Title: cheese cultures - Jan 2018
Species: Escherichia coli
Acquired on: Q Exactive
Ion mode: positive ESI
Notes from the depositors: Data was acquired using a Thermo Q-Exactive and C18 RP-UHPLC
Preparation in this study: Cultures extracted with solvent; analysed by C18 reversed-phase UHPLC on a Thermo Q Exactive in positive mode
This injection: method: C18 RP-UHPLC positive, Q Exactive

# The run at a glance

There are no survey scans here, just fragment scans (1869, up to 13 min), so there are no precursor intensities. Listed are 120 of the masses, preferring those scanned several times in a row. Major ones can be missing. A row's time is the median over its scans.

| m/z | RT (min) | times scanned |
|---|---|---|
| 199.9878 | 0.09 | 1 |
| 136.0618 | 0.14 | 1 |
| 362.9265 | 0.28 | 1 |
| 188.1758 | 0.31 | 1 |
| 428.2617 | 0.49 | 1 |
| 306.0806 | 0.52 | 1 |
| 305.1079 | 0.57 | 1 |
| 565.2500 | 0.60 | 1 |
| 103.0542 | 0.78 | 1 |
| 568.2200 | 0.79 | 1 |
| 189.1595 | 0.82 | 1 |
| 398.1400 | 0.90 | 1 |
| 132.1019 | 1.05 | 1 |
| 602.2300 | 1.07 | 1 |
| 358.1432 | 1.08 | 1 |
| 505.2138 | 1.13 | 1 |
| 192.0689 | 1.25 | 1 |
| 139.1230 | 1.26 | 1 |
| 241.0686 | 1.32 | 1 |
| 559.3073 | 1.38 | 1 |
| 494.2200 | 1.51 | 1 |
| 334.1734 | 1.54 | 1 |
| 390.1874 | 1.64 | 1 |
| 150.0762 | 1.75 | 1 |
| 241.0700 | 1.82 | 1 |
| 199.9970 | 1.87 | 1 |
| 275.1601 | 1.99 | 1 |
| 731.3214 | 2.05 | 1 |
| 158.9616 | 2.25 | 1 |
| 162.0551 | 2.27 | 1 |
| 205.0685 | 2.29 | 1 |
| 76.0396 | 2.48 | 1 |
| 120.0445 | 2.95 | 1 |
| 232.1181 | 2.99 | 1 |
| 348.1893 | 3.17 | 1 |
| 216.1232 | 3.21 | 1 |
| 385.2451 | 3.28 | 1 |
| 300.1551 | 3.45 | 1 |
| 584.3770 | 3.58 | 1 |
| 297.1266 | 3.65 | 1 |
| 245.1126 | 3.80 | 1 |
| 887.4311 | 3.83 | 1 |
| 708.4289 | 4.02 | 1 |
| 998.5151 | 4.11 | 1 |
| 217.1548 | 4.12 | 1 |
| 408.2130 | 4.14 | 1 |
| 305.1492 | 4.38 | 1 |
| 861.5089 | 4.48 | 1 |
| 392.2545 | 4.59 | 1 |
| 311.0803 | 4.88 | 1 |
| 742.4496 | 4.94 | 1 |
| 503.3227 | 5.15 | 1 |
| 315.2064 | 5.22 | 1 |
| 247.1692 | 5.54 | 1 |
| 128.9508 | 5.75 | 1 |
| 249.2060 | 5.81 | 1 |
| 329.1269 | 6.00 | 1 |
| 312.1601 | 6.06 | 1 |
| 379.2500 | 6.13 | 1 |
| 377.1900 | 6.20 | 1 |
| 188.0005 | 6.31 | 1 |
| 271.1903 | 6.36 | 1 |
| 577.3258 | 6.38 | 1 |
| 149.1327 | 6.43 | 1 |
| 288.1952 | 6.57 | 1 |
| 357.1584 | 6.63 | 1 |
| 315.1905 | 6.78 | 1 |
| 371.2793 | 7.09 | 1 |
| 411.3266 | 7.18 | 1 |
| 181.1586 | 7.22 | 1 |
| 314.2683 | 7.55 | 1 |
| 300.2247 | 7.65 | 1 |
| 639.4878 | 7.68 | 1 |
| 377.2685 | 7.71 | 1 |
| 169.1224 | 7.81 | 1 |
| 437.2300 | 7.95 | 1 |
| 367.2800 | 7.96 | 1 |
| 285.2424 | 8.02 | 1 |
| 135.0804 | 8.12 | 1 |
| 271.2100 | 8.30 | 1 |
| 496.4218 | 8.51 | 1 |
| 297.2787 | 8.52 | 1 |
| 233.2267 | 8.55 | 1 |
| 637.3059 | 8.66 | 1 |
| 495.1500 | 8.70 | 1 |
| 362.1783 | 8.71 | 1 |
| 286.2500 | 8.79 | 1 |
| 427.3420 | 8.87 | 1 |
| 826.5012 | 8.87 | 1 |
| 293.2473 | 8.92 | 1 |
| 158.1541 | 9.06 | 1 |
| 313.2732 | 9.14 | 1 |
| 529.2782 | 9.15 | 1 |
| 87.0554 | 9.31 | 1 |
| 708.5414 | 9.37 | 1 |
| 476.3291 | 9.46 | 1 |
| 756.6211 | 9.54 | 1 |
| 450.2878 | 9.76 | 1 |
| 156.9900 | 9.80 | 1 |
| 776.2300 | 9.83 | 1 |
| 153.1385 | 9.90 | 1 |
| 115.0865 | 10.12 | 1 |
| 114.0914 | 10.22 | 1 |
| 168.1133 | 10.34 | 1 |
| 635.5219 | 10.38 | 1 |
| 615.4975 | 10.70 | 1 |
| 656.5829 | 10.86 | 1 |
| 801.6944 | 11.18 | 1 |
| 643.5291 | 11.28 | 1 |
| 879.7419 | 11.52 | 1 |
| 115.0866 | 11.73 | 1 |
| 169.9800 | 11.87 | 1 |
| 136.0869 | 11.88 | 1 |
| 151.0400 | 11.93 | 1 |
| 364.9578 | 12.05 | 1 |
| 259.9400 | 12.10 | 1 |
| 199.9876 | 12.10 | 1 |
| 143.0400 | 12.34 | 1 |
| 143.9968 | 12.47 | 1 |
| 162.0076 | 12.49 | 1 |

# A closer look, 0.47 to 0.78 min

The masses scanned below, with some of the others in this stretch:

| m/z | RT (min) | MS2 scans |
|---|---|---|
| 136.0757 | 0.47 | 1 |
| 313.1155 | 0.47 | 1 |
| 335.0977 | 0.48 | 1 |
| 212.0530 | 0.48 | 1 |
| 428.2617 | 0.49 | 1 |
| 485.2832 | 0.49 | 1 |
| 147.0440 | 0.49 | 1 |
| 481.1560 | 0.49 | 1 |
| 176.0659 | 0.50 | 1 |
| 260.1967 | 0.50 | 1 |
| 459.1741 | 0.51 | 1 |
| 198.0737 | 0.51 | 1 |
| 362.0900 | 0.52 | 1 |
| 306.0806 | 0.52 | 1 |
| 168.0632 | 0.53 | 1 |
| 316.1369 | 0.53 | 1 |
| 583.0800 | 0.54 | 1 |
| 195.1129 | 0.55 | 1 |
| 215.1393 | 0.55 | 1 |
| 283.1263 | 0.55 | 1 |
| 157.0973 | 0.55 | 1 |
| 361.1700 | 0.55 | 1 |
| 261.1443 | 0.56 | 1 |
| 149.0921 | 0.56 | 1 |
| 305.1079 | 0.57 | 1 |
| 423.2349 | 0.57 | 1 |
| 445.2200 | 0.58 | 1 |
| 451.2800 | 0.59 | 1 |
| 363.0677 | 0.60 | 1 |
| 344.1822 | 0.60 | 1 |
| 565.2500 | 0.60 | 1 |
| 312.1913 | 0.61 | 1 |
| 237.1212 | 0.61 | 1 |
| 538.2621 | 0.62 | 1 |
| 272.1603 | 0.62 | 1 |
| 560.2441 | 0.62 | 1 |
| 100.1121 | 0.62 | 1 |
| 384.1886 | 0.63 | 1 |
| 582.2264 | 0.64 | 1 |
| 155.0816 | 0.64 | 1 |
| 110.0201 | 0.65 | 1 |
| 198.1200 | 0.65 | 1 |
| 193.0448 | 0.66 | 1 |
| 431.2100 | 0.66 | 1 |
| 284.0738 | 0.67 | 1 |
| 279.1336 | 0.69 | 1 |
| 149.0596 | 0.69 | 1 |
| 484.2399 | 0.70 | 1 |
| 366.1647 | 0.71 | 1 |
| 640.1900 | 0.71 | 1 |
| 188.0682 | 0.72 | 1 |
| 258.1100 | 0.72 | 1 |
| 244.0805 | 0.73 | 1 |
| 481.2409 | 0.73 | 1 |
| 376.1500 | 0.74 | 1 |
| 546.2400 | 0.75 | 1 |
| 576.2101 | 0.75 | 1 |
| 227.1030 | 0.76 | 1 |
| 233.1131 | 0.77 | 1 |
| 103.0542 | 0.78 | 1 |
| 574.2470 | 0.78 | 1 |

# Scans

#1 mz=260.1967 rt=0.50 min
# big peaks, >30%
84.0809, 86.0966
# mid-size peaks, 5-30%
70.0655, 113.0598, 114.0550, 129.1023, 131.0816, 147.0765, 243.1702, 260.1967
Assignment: C12H26N3O3+; most likely C12H25N3O3 as [M+H]+. No structure assigned. Likely class: Carboxylic acids and derivatives.
Assigned peaks: 70.0655: C4H8N+; 84.0809: C5H10N+; 86.0966: C5H12N+; 113.0598: C6H9O2+; 114.0550: C5H8NO2+; 129.1023: C6H13N2O+; 131.0816: C5H11N2O2+; 147.0765: C5H11N2O3+; 243.1702: C12H23N2O3+; 260.1967: precursor
Possible structures for C12H25N3O3 [M+H]+ (probability): 17% isoleucyl-lysine, CCC(C)C(N)C(=O)NC(CCCCN)C(=O)O; 10% leucyllysine, CC(C)CC(N)C(=O)NC(CCCCN)C(=O)O; 4% H-Lys-Leu-OH, CC(C)CC(NC(=O)C(N)CCCCN)C(=O)O; 4% Lysyl-Isoleucine, CCC(C)C(NC(=O)C(N)CCCCN)C(=O)O; 65% none of these

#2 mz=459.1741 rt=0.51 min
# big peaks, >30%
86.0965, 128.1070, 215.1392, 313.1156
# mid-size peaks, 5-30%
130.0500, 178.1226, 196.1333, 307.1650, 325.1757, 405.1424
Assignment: Losses from the precursor: 3 H2O to 405.1424, C6H10O4 to 313.1156. Fragments with one fitting formula: 130.0500 C5H8NO3+, 128.1070 C7H14NO+, 86.0965 C5H12N+. Possible markers: 86.0965 (leucine or isoleucine immonium). Tentative formulas, best first: C21H28N2NaO8+ 0.37. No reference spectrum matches.

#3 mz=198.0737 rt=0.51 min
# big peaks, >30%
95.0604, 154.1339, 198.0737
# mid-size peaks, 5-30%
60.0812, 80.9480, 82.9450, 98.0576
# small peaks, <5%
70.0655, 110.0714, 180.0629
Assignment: Ion formula probably C7H13NNaO4+. The call may need more than this one scan. Much of the strong signal is not assigned to this ion.

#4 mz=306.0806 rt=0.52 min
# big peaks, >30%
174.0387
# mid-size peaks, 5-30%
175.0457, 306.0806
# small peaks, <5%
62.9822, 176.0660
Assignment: C10H13N5NaO5+; most likely C10H13N5O5 as [M+Na]+. No structure assigned.
Assigned peaks: 174.0387: C5H5N5NaO+; 175.0457: C4H7N4O4+; 306.0806: precursor
Possible structures for C10H13N5O5 [M+Na]+ (probability): 26% Guanosine, Nc1nc2c(ncn2C2OC(CO)C(O)C2O)c(=O)[nH]1; 3% Nc1c2ncn(C3OC(CO)C(O)C3O)c2nc[n+]1[O-]; 71% none of these

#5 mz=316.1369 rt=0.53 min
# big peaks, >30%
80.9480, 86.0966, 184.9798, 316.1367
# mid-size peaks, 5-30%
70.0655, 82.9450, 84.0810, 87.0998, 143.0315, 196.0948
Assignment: Ion formula probably C12H23NNaO7+.

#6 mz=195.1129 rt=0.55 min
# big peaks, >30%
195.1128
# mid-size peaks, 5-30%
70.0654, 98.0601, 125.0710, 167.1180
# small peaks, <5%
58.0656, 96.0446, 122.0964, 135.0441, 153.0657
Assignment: C10H15N2O2+; most likely C10H14N2O2 as [M+H]+. No structure assigned. Likely class: Carboxylic acids and derivatives.
Assigned peaks: 58.0656: C3H8N+; 70.0654: C4H8N+; 96.0446: C5H6NO+; 98.0601: C5H8NO+; 122.0964: C8H12N+; 125.0710: C6H9N2O+; 135.0441: C8H7O2+; 153.0657: C7H9N2O2+; 167.1180: C9H15N2O+; 195.1128: precursor
Possible structures for C10H14N2O2 [M+H]+ (probability): 28% O=C1C2CCCN2C(=O)C2CCCN12; 18% C=CCC1NC(=O)C2CCCN2C1=O; 54% none of these

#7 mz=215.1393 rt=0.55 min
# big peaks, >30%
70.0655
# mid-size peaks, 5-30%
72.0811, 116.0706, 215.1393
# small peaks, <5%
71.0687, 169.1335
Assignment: Ion formula C10H19N2O3+; adduct and structure open. Likely class: Carboxylic acids and derivatives.
Assigned peaks: 70.0655: C4H8N+; 72.0811: C4H10N+; 116.0706: C5H10NO2+; 215.1393: precursor

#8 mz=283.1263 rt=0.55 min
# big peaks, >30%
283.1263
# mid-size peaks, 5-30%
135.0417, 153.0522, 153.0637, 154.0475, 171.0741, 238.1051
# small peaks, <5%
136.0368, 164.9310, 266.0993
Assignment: Likely CC(=CC(=O)N(O)CCCC(N)C(=O)O)CCO (C11H20N2O5, [M+Na]+). Likely class: Carboxylic acids and derivatives.
Assigned peaks: 135.0417: C6H8NaO2+; 136.0368: C5H7NNaO2+; 153.0522: C6H10NaO3+; 153.0637: C5H10N2NaO2+; 154.0475: C5H9NNaO3+; 171.0741: C5H12N2NaO3+; 238.1051: C10H17NNaO4+; 266.0993: C11H17NNaO5+; 283.1263: precursor
Possible structures for C11H20N2O5 [M+Na]+ (probability): 71% CC(=CC(=O)N(O)CCCC(N)C(=O)O)CCO; 29% none of these

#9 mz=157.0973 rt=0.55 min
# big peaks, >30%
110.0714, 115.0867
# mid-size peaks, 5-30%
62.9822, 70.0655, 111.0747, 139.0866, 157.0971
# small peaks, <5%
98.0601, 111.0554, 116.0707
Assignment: C7H13N2O2+; most likely C7H12N2O2 as [M+H]+. No structure assigned.
Assigned peaks: 70.0655: C4H8N+; 115.0867: C5H11N2O+; 139.0866: C7H11N2O+; 157.0971: precursor
Possible structures (probability): 18% CC(=O)NC1CCCNC1=O as [M+H]+; 6% N-Alpha-Acetyl-Ornithine, CC(=O)NC(CCCN)C(=O)O as [M+H-H2O]+; 76% none of these

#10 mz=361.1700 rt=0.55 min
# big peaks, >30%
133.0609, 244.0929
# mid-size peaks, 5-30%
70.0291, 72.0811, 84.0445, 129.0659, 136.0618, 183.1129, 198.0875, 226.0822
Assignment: C14H25N4O7+; most likely C14H24N4O7 as [M+H]+. No structure assigned.
Assigned peaks: 70.0291: C3H4NO+; 72.0811: C4H10N+; 84.0445: C4H6NO+; 129.0659: C5H9N2O2+; 133.0609: C4H9N2O3+; 183.1129: C9H15N2O2+; 198.0875: C8H12N3O3+; 226.0822: C9H12N3O4+; 244.0929: C9H14N3O5+

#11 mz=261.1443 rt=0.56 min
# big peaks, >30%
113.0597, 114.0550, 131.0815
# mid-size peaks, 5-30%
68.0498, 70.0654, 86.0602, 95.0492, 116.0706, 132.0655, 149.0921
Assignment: Comes out with scan 8, and the two masses fit one molecule, C11H20N2O5, as [M+Na]+ there and [M+H]+ here. Likely CC(=CC(=O)N(O)CCCC(N)C(=O)O)CCO (C11H20N2O5, [M+H]+). Likely class: Carboxylic acids and derivatives.
Assigned peaks: 68.0498: C4H6N+; 70.0654: C4H8N+; 86.0602: C4H8NO+; 95.0492: C6H7O+; 113.0597: C6H9O2+ (*C(=O)C=C(C)CCO); 114.0550: C5H8NO2+; 116.0706: C5H10NO2+ (*CCCC(N)C(=O)O); 131.0815: C5H11N2O2+; 132.0655: C5H10NO3+; 149.0921: C5H13N2O3+ (*N(O)CCCC(N)C(=O)O)
Possible structures for C11H20N2O5 [M+H]+ (probability): 78% CC(=CC(=O)N(O)CCCC(N)C(=O)O)CCO; 22% none of these

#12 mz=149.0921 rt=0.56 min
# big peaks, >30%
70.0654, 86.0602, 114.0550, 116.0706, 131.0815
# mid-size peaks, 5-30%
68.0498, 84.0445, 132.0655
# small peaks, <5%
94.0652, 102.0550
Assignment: Ion formula C5H13N2O3+; adduct and structure open. Likely class: Carboxylic acids and derivatives.
Assigned peaks: 68.0498: C4H6N+; 70.0654: C4H8N+; 84.0445: C4H6NO+; 86.0602: C4H8NO+; 114.0550: C5H8NO2+; 131.0815: C5H11N2O2+; 132.0655: C5H10NO3+

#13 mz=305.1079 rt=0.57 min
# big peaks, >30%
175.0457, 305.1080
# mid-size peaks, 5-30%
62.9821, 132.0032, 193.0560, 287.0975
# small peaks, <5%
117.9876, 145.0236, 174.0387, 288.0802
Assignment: Appears at about the same time as scan 8, and the two masses fit one molecule, C11H20N2O5, as [M+Na]+ there and [M+2Na-H]+ here. From this scan alone: Tentative formulas, best first: C12H22N2O3PS+ 0.43. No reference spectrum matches.

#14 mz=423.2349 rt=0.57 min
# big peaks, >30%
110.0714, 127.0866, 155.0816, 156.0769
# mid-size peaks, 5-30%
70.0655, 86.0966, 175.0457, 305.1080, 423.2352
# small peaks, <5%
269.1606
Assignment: C19H31N6O5+; most likely C19H30N6O5 as [M+H]+. No structure assigned. Likely class: Polypeptides.
Assigned peaks: 70.0655: C4H8N+; 86.0966: C5H12N+; 110.0714: C5H8N3+; 127.0866: C6H11N2O+; 155.0816: C7H11N2O2+; 156.0769: C6H10N3O2+; 175.0457: C4H7N4O4+; 423.2352: precursor
Possible structures for C19H30N6O5 [M+H]+ (probability): 19% CC(C)CC(NC(=O)C1CCCN1C(=O)CN)C(=O)NC(Cc1cnc[nH]1)C(=O)O (in silico); 3% CCC(C)C(NC(=O)C1CCCN1C(=O)CN)C(=O)NC(Cc1cnc[nH]1)C(=O)O (in silico); 78% none of these

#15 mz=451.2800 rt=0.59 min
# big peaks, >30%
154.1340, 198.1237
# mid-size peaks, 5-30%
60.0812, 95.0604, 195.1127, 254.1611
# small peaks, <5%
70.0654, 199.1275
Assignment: Fragments with one fitting formula: 154.1340 C8H16N3+, 95.0604 C5H7N2+, 60.0812 C3H10N+. No formula scored well. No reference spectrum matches.

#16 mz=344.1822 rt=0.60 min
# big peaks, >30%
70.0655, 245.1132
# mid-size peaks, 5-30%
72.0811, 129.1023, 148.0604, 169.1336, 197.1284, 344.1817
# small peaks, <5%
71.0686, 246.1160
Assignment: C15H26N3O6+; most likely C15H25N3O6 as [M+H]+. No structure assigned. Likely class: Polypeptides.
Assigned peaks: 70.0655: C4H8N+; 72.0811: C4H10N+; 129.1023: C6H13N2O+; 148.0604: C5H10NO4+; 169.1336: C9H17N2O+; 197.1284: C10H17N2O2+; 245.1132: C10H17N2O5+; 344.1817: precursor
Possible structures for C15H25N3O6 [M+H]+ (probability): 53% Val-Pro-Glu, CC(C)C(N)C(=O)N1CCCC1C(=O)NC(CCC(=O)O)C(=O)O; 47% none of these

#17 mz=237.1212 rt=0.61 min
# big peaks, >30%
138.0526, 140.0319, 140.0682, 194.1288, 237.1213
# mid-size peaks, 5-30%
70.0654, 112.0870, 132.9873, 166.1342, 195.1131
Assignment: C10H18N2NaO3+; most likely C10H18N2O3 as [M+Na]+. No structure assigned. Likely class: Carboxylic acids and derivatives.
Assigned peaks: 70.0654: C4H8N+; 138.0526: C5H9NNaO2+; 140.0319: C4H7NNaO3+; 140.0682: C5H11NNaO2+; 195.1131: C10H15N2O2+; 237.1213: precursor

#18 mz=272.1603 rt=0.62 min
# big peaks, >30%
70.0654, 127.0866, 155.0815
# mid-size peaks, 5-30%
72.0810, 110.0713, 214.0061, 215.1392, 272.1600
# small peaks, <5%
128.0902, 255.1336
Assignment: [M+H]+ of C12H21N3O4; a weak lead is Gly-Pro-Val, CC(C)C(NC(=O)C1CCCN1C(=O)CN)C(=O)O or something close to it. Likely class: Polypeptides.
Assigned peaks: 70.0654: C4H8N+; 72.0810: C4H10N+; 110.0713: C5H8N3+; 127.0866: C6H11N2O+; 155.0815: C7H11N2O2+; 215.1392: C10H19N2O3+; 272.1600: precursor

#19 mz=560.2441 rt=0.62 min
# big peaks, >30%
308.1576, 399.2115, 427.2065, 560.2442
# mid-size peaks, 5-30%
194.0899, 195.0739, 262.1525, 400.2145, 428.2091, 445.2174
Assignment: C23H35N7NaO8+; most likely C23H35N7O8 as [M+Na]+. No structure assigned. Likely class: Polypeptides.
Assigned peaks: 194.0899: C7H13N3NaO2+; 195.0739: C7H12N2NaO3+; 262.1525: C12H21N3NaO2+; 445.2174: C19H30N6NaO5+; 560.2442: precursor
Possible structures for C23H35N7O8 [M+Na]+ (probability): 7% CC(C)CC(NC(=O)C1CCCN1C(=O)CN)C(=O)NC(Cc1cnc[nH]1)C(=O)NC(CC(=O)O)C(=O)O (in silico); 3% CCC(C)C(NC(=O)C1CCCN1C(=O)CN)C(=O)NC(Cc1cnc[nH]1)C(=O)NC(CC(=O)O)C(=O)O (in silico); 90% none of these

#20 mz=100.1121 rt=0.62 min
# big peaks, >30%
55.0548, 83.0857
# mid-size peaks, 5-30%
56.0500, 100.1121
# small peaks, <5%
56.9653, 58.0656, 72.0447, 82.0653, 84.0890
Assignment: Likely Cyclohexylamine, NC1CCCCC1 (C6H13N, [M+H]+). Likely class: Organonitrogen compounds.
Assigned peaks: 55.0548: C4H7+; 56.0500: C3H6N+; 83.0857: C6H11+; 100.1121: precursor
Possible structures for C6H13N [M+H]+ (probability): 80% Cyclohexylamine, NC1CCCCC1; 20% none of these

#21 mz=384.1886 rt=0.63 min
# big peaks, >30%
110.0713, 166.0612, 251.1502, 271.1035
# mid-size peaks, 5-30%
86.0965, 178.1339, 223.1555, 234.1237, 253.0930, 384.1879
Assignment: [M+H]+ of C16H25N5O6; a weak lead is CCC(C)C(N)C(=O)NC(Cc1cnc[nH]1)C(=O)NC(CC(=O)O)C(=O)O or something close to it. Likely class: Polypeptides.
Assigned peaks: 86.0965: C5H12N+; 110.0713: C5H8N3+; 166.0612: C7H8N3O2+; 178.1339: C10H16N3+; 223.1555: C11H19N4O+; 234.1237: C12H16N3O2+; 251.1502: C12H19N4O2+; 253.0930: C10H13N4O4+; 271.1035: C10H15N4O5+; 384.1879: precursor
Possible structures for C16H25N5O6 [M+H]+ (probability): 11% CCC(C)C(N)C(=O)NC(Cc1cnc[nH]1)C(=O)NC(CC(=O)O)C(=O)O; 3% CC(C)CC(N)C(=O)NC(Cc1cnc[nH]1)C(=O)NC(CC(=O)O)C(=O)O; 86% none of these

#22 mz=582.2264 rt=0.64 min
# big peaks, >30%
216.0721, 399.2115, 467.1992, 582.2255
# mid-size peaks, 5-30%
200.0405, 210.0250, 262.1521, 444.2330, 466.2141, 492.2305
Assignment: Elutes with scan 19, and the two masses fit one molecule, C23H35N7O8, as [M+Na]+ there and [M+2Na-H]+ here. Without that clue: Tentative formulas, best first: C30H36N3O7S+ 0.26. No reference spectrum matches.

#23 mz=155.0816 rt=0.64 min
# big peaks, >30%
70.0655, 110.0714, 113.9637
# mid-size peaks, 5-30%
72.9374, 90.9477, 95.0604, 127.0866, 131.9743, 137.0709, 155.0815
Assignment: [M+H]+ of C7H10N2O2; a weak lead is Cyclo-prolylglycine, O=C1NCC(=O)N2CCCC12 or something close to it.

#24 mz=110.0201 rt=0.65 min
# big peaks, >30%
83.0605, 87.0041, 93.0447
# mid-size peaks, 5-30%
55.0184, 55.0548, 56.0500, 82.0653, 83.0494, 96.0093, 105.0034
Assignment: Fragments with one fitting formula: 55.0184 C3H3O+. No formula scored well. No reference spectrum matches.

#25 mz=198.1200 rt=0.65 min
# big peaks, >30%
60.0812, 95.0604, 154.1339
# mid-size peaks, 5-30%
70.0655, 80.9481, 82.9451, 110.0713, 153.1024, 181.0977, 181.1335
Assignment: Fragments with one fitting formula: 70.0655 C4H8N+, 60.0812 C3H10N+. No formula scored well. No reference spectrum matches.

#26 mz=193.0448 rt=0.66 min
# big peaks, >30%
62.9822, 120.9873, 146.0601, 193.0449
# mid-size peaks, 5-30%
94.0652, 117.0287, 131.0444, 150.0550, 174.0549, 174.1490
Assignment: Fragments with one fitting formula: 94.0652 C6H8N+. No formula scored well. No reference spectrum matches.

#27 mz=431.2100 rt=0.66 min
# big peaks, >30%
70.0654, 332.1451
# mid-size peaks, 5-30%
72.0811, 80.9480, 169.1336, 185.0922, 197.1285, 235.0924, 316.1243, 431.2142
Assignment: Fragments with one fitting formula: 169.1336 C9H17N2O+, 72.0811 C4H10N+, 70.0654 C4H8N+. Possible markers: 70.0654 (proline immonium). No formula scored well. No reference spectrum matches.

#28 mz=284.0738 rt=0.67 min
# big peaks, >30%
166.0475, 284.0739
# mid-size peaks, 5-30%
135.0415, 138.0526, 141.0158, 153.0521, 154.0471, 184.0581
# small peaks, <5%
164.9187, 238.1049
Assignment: C10H15NNaO7+; most likely C10H15NO7 as [M+Na]+. No structure assigned. Likely class: Carboxylic acids and derivatives.
Assigned peaks: 135.0415: C6H8NaO2+; 138.0526: C5H9NNaO2+; 141.0158: C4H6NaO4+; 153.0521: C6H10NaO3+; 154.0471: C5H9NNaO3+; 166.0475: C6H9NNaO3+; 184.0581: C6H11NNaO4+; 284.0739: precursor
Possible structures for C10H15NO7 [M+Na]+ (probability): 49% 2-(3-carboxypropanoylamino)hexanedioic acid, O=C(O)CCCC(NC(=O)CCC(=O)O)C(=O)O; 4% CC(=O)NC(CCOC(=O)CCC(=O)O)C(=O)O (in silico); 47% none of these

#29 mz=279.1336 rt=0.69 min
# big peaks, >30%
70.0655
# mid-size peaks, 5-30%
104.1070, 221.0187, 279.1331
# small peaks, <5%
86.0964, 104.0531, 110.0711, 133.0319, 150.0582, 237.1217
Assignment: [M+H]+ of C14H18N2O4; probably prolyltyrosine, O=C(O)C(Cc1ccc(O)cc1)NC(=O)C1CCCN1 or a near isomer. Likely class: Carboxylic acids and derivatives.
Assigned peaks: 70.0655: C4H8N+; 104.1070: C5H14NO+; 279.1331: precursor

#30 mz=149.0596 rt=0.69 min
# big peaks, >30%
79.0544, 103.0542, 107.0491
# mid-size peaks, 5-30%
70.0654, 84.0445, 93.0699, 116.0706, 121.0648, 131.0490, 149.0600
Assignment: Losses from the precursor: C2H2O to 107.0491, CH2O2 to 103.0542. Fragments with one fitting formula: 121.0648 C8H9O+, 107.0491 C7H7O+, 103.0542 C8H7+, 93.0699 C7H9+, 79.0544 C6H7+, 70.0654 C4H8N+. No formula scored well. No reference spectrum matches.

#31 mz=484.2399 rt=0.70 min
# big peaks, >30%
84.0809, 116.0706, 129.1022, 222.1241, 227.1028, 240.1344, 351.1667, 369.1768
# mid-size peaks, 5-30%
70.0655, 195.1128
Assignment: C21H34N5O8+; most likely C21H33N5O8 as [M+H]+. No structure assigned.
Assigned peaks: 70.0655: C4H8N+; 84.0809: C5H10N+; 116.0706: C5H10NO2+; 129.1022: C6H13N2O+; 195.1128: C10H15N2O2+; 222.1241: C11H16N3O2+; 227.1028: C10H15N2O4+; 240.1344: C11H18N3O3+; 351.1667: C16H23N4O5+; 369.1768: C16H25N4O6+
Possible structures (probability): 7% NCCCCC(NC(=O)C1CCC(=O)N1)C(=O)NC(CCC(=O)O)C(=O)N1CCCC1C(=O)O as [M+H]+ (in silico); 5% NCCCCC(NC(=O)C(N)CCC(=O)O)C(=O)NC(CCC(=O)O)C(=O)N1CCCC1C(=O)O as [M+H-H2O]+ (in silico); 88% none of these

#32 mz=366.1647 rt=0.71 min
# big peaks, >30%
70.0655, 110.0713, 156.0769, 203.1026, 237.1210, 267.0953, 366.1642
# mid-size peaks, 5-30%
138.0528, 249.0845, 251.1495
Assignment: Fragments with one fitting formula: 156.0769 C6H10N3O2+, 110.0713 C5H8N3+, 70.0655 C4H8N+. Possible markers: 110.0713 (histidine immonium), 70.0655 (proline immonium). Tentative formulas, best first: C17H24N3O6+ 0.14. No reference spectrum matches.

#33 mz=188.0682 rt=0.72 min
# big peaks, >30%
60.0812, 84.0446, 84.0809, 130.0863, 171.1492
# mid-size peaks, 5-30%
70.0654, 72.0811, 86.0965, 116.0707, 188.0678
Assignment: Ion formula probably C9H11NNaO2+. Another ion of the same compound would help confirm this.

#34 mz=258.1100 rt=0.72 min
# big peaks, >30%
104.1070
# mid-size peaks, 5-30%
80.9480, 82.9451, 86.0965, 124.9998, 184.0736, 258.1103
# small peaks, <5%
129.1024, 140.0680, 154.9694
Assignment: Glycero-3-phosphocholine, C8H21NO6P, [M]+, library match (level 2). SMILES C[N+](C)(C)CCOP(=O)(O)OCC(O)CO Regioisomers cannot be ruled out by MS2. (Lipids and lipid-like molecules > Glycerophospholipids).
Assigned peaks: 86.0965: C5H12N+; 104.1070: C5H14NO+; 124.9998: C2H6O4P+; 184.0736: C5H15NO4P+; 258.1103: precursor

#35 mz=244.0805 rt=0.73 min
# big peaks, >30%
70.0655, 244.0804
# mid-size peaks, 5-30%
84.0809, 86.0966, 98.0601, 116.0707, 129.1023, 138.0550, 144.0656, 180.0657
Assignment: Losses from the precursor: CH2O2 + H2O to 180.0657. Tentative formulas, best first: C10H14NO6+ 0.80. Top candidate: [M+H]+ of C10H13NO6. Assuming C10H14NO6+: assigned ions: 180.0657 C9H10NO3+, 144.0656 C6H10NO3+, 138.0550 C7H8NO2+, 116.0707 C5H10NO2+, 98.0601 C5H8NO+, 84.0809 C5H10N+, 70.0655 C4H8N+. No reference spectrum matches.

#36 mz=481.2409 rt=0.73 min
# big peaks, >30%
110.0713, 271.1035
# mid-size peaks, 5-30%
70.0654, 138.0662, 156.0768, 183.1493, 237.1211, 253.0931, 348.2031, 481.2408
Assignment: C21H33N6O7+; most likely C21H32N6O7 as [M+H]+. No structure assigned. Likely class: Polypeptides.
Assigned peaks: 70.0654: C4H8N+; 110.0713: C5H8N3+; 138.0662: C6H8N3O+; 156.0768: C6H10N3O2+; 183.1493: C10H19N2O+; 253.0931: C10H13N4O4+; 271.1035: C10H15N4O5+; 481.2408: precursor
Possible structures for C21H32N6O7 [M+H]+ (probability): 14% CC(C)CC(NC(=O)C1CCCN1)C(=O)NC(Cc1cnc[nH]1)C(=O)NC(CC(=O)O)C(=O)O (in silico); 6% CCC(C)C(NC(=O)C1CCCN1)C(=O)NC(Cc1cnc[nH]1)C(=O)NC(CC(=O)O)C(=O)O (in silico); 80% none of these

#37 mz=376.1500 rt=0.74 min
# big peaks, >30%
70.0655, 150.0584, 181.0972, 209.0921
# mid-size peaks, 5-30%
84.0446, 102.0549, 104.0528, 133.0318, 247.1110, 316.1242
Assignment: Fragments with one fitting formula: 102.0549 C4H8NO2+, 84.0446 C4H6NO+, 70.0655 C4H8N+. Possible markers: 70.0655 (proline immonium). No formula scored well. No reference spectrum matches.

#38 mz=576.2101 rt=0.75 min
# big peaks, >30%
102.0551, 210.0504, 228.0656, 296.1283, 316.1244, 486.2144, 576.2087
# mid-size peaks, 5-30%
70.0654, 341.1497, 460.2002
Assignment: Fragments with one fitting formula: 102.0551 C4H8NO2+, 70.0654 C4H8N+. Possible markers: 70.0654 (proline immonium). No formula scored well. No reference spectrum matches.

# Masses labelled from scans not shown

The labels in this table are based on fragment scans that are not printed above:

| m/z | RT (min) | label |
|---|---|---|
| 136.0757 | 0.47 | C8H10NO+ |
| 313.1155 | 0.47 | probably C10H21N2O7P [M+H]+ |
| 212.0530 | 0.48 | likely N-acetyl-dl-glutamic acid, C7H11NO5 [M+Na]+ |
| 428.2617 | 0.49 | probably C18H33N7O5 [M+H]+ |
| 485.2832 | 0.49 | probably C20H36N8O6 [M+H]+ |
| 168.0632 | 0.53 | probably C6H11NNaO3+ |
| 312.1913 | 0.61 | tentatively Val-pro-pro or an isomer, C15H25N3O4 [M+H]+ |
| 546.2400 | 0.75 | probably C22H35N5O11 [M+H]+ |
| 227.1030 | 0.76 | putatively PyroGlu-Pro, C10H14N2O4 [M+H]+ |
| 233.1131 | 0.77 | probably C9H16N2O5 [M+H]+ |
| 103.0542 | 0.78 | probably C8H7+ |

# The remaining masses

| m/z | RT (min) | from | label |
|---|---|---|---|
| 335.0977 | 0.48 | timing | probably [M+Na]+ of the molecule that gives 313.1155 (C10H21N2O7P) |
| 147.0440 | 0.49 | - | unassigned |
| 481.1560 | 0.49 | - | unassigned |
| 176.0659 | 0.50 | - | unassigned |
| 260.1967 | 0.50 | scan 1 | probably C12H25N3O3 [M+H]+ |
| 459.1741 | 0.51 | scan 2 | unassigned |
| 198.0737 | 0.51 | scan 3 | tentatively C7H13NNaO4+ (the spectrum may be mixed) |
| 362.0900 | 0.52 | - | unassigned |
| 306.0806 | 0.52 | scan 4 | probably C10H13N5O5 [M+Na]+ |
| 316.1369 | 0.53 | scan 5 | tentatively C12H23NNaO7+ |
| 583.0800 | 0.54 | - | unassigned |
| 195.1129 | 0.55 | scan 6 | probably C10H14N2O2 [M+H]+ |
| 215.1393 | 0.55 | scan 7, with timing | probably [M+H]+ of the molecule that gives 237.1212 (C10H18N2O3) |
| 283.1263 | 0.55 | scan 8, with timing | probably [M+Na]+ of the molecule that gives 261.1443 (likely CC(=CC(=O)N(O)CCCC(N)C(=O)O)CCO) |
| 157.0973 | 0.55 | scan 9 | probably C7H12N2O2 [M+H]+ |
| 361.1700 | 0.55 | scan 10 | probably C14H24N4O7 [M+H]+ |
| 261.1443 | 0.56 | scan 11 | likely CC(=CC(=O)N(O)CCCC(N)C(=O)O)CCO, C11H20N2O5 [M+H]+ |
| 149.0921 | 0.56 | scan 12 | C5H13N2O3+ |
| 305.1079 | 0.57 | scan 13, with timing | probably [M+2Na-H]+ of the molecule that gives 261.1443 (likely CC(=CC(=O)N(O)CCCC(N)C(=O)O)CCO) |
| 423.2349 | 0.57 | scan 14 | probably C19H30N6O5 [M+H]+ |
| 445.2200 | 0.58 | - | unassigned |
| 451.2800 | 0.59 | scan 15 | unassigned |
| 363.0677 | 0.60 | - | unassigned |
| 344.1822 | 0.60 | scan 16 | probably C15H25N3O6 [M+H]+ |
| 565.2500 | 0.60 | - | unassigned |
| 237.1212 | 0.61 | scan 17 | probably C10H18N2O3 [M+Na]+ |
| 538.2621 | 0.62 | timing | probably [M+H]+ of the molecule that gives 560.2441 (C23H35N7O8) |
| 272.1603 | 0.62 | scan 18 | tentatively Gly-Pro-Val or an isomer, C12H21N3O4 [M+H]+ |
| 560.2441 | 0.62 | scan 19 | probably C23H35N7O8 [M+Na]+ |
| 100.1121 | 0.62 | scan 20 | likely Cyclohexylamine, C6H13N [M+H]+, usually a lab contaminant |
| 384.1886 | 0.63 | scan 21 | tentatively CCC(C)C(N)C(=O)NC(Cc1cnc[nH]1)C(=O)NC(CC(=O)O)C(=O)O or an isomer, C16H25N5O6 [M+H]+ |
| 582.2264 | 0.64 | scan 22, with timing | probably [M+2Na-H]+ of the molecule that gives 560.2441 (C23H35N7O8) |
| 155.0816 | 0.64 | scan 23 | tentatively Cyclo-prolylglycine or an isomer, C7H10N2O2 [M+H]+ |
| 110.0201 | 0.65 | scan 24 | unassigned |
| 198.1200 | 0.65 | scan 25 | unassigned |
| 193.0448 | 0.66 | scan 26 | unassigned |
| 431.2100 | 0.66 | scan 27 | unassigned |
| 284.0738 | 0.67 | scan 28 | probably C10H15NO7 [M+Na]+ |
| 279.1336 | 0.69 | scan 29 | likely prolyltyrosine or an isomer, C14H18N2O4 [M+H]+ |
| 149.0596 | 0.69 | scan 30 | unassigned |
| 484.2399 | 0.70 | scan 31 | probably C21H33N5O8 [M+H]+ |
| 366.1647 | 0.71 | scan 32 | unassigned |
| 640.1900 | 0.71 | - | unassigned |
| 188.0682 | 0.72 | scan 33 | tentatively C9H11NNaO2+ |
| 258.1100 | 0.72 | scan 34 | putatively Glycero-3-phosphocholine, C8H21NO6P [M]+ |
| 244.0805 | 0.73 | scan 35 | unassigned |
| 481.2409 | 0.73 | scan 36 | probably C21H32N6O7 [M+H]+ |
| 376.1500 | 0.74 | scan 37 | unassigned |
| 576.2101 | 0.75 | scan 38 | unassigned |
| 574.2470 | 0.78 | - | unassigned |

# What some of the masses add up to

- At 0.47 min, 2 masses probably come from one molecule, C10H21N2O7P: 313.1155 [M+H]+ and 335.0977 [M+Na]+.
- At 0.56 min, 3 masses probably come from one molecule, likely CC(=CC(=O)N(O)CCCC(N)C(=O)O)CCO (C11H20N2O5): 261.1443 [M+H]+, 283.1263 [M+Na]+ and 305.1079 [M+2Na-H]+.
- At 0.61 min, 2 masses probably come from one molecule, C10H18N2O3: 237.1212 [M+Na]+ and 215.1393 [M+H]+.
- At 0.62 min, 3 masses probably come from one molecule, C23H35N7O8: 560.2441 [M+Na]+, 538.2621 [M+H]+ and 582.2264 [M+2Na-H]+.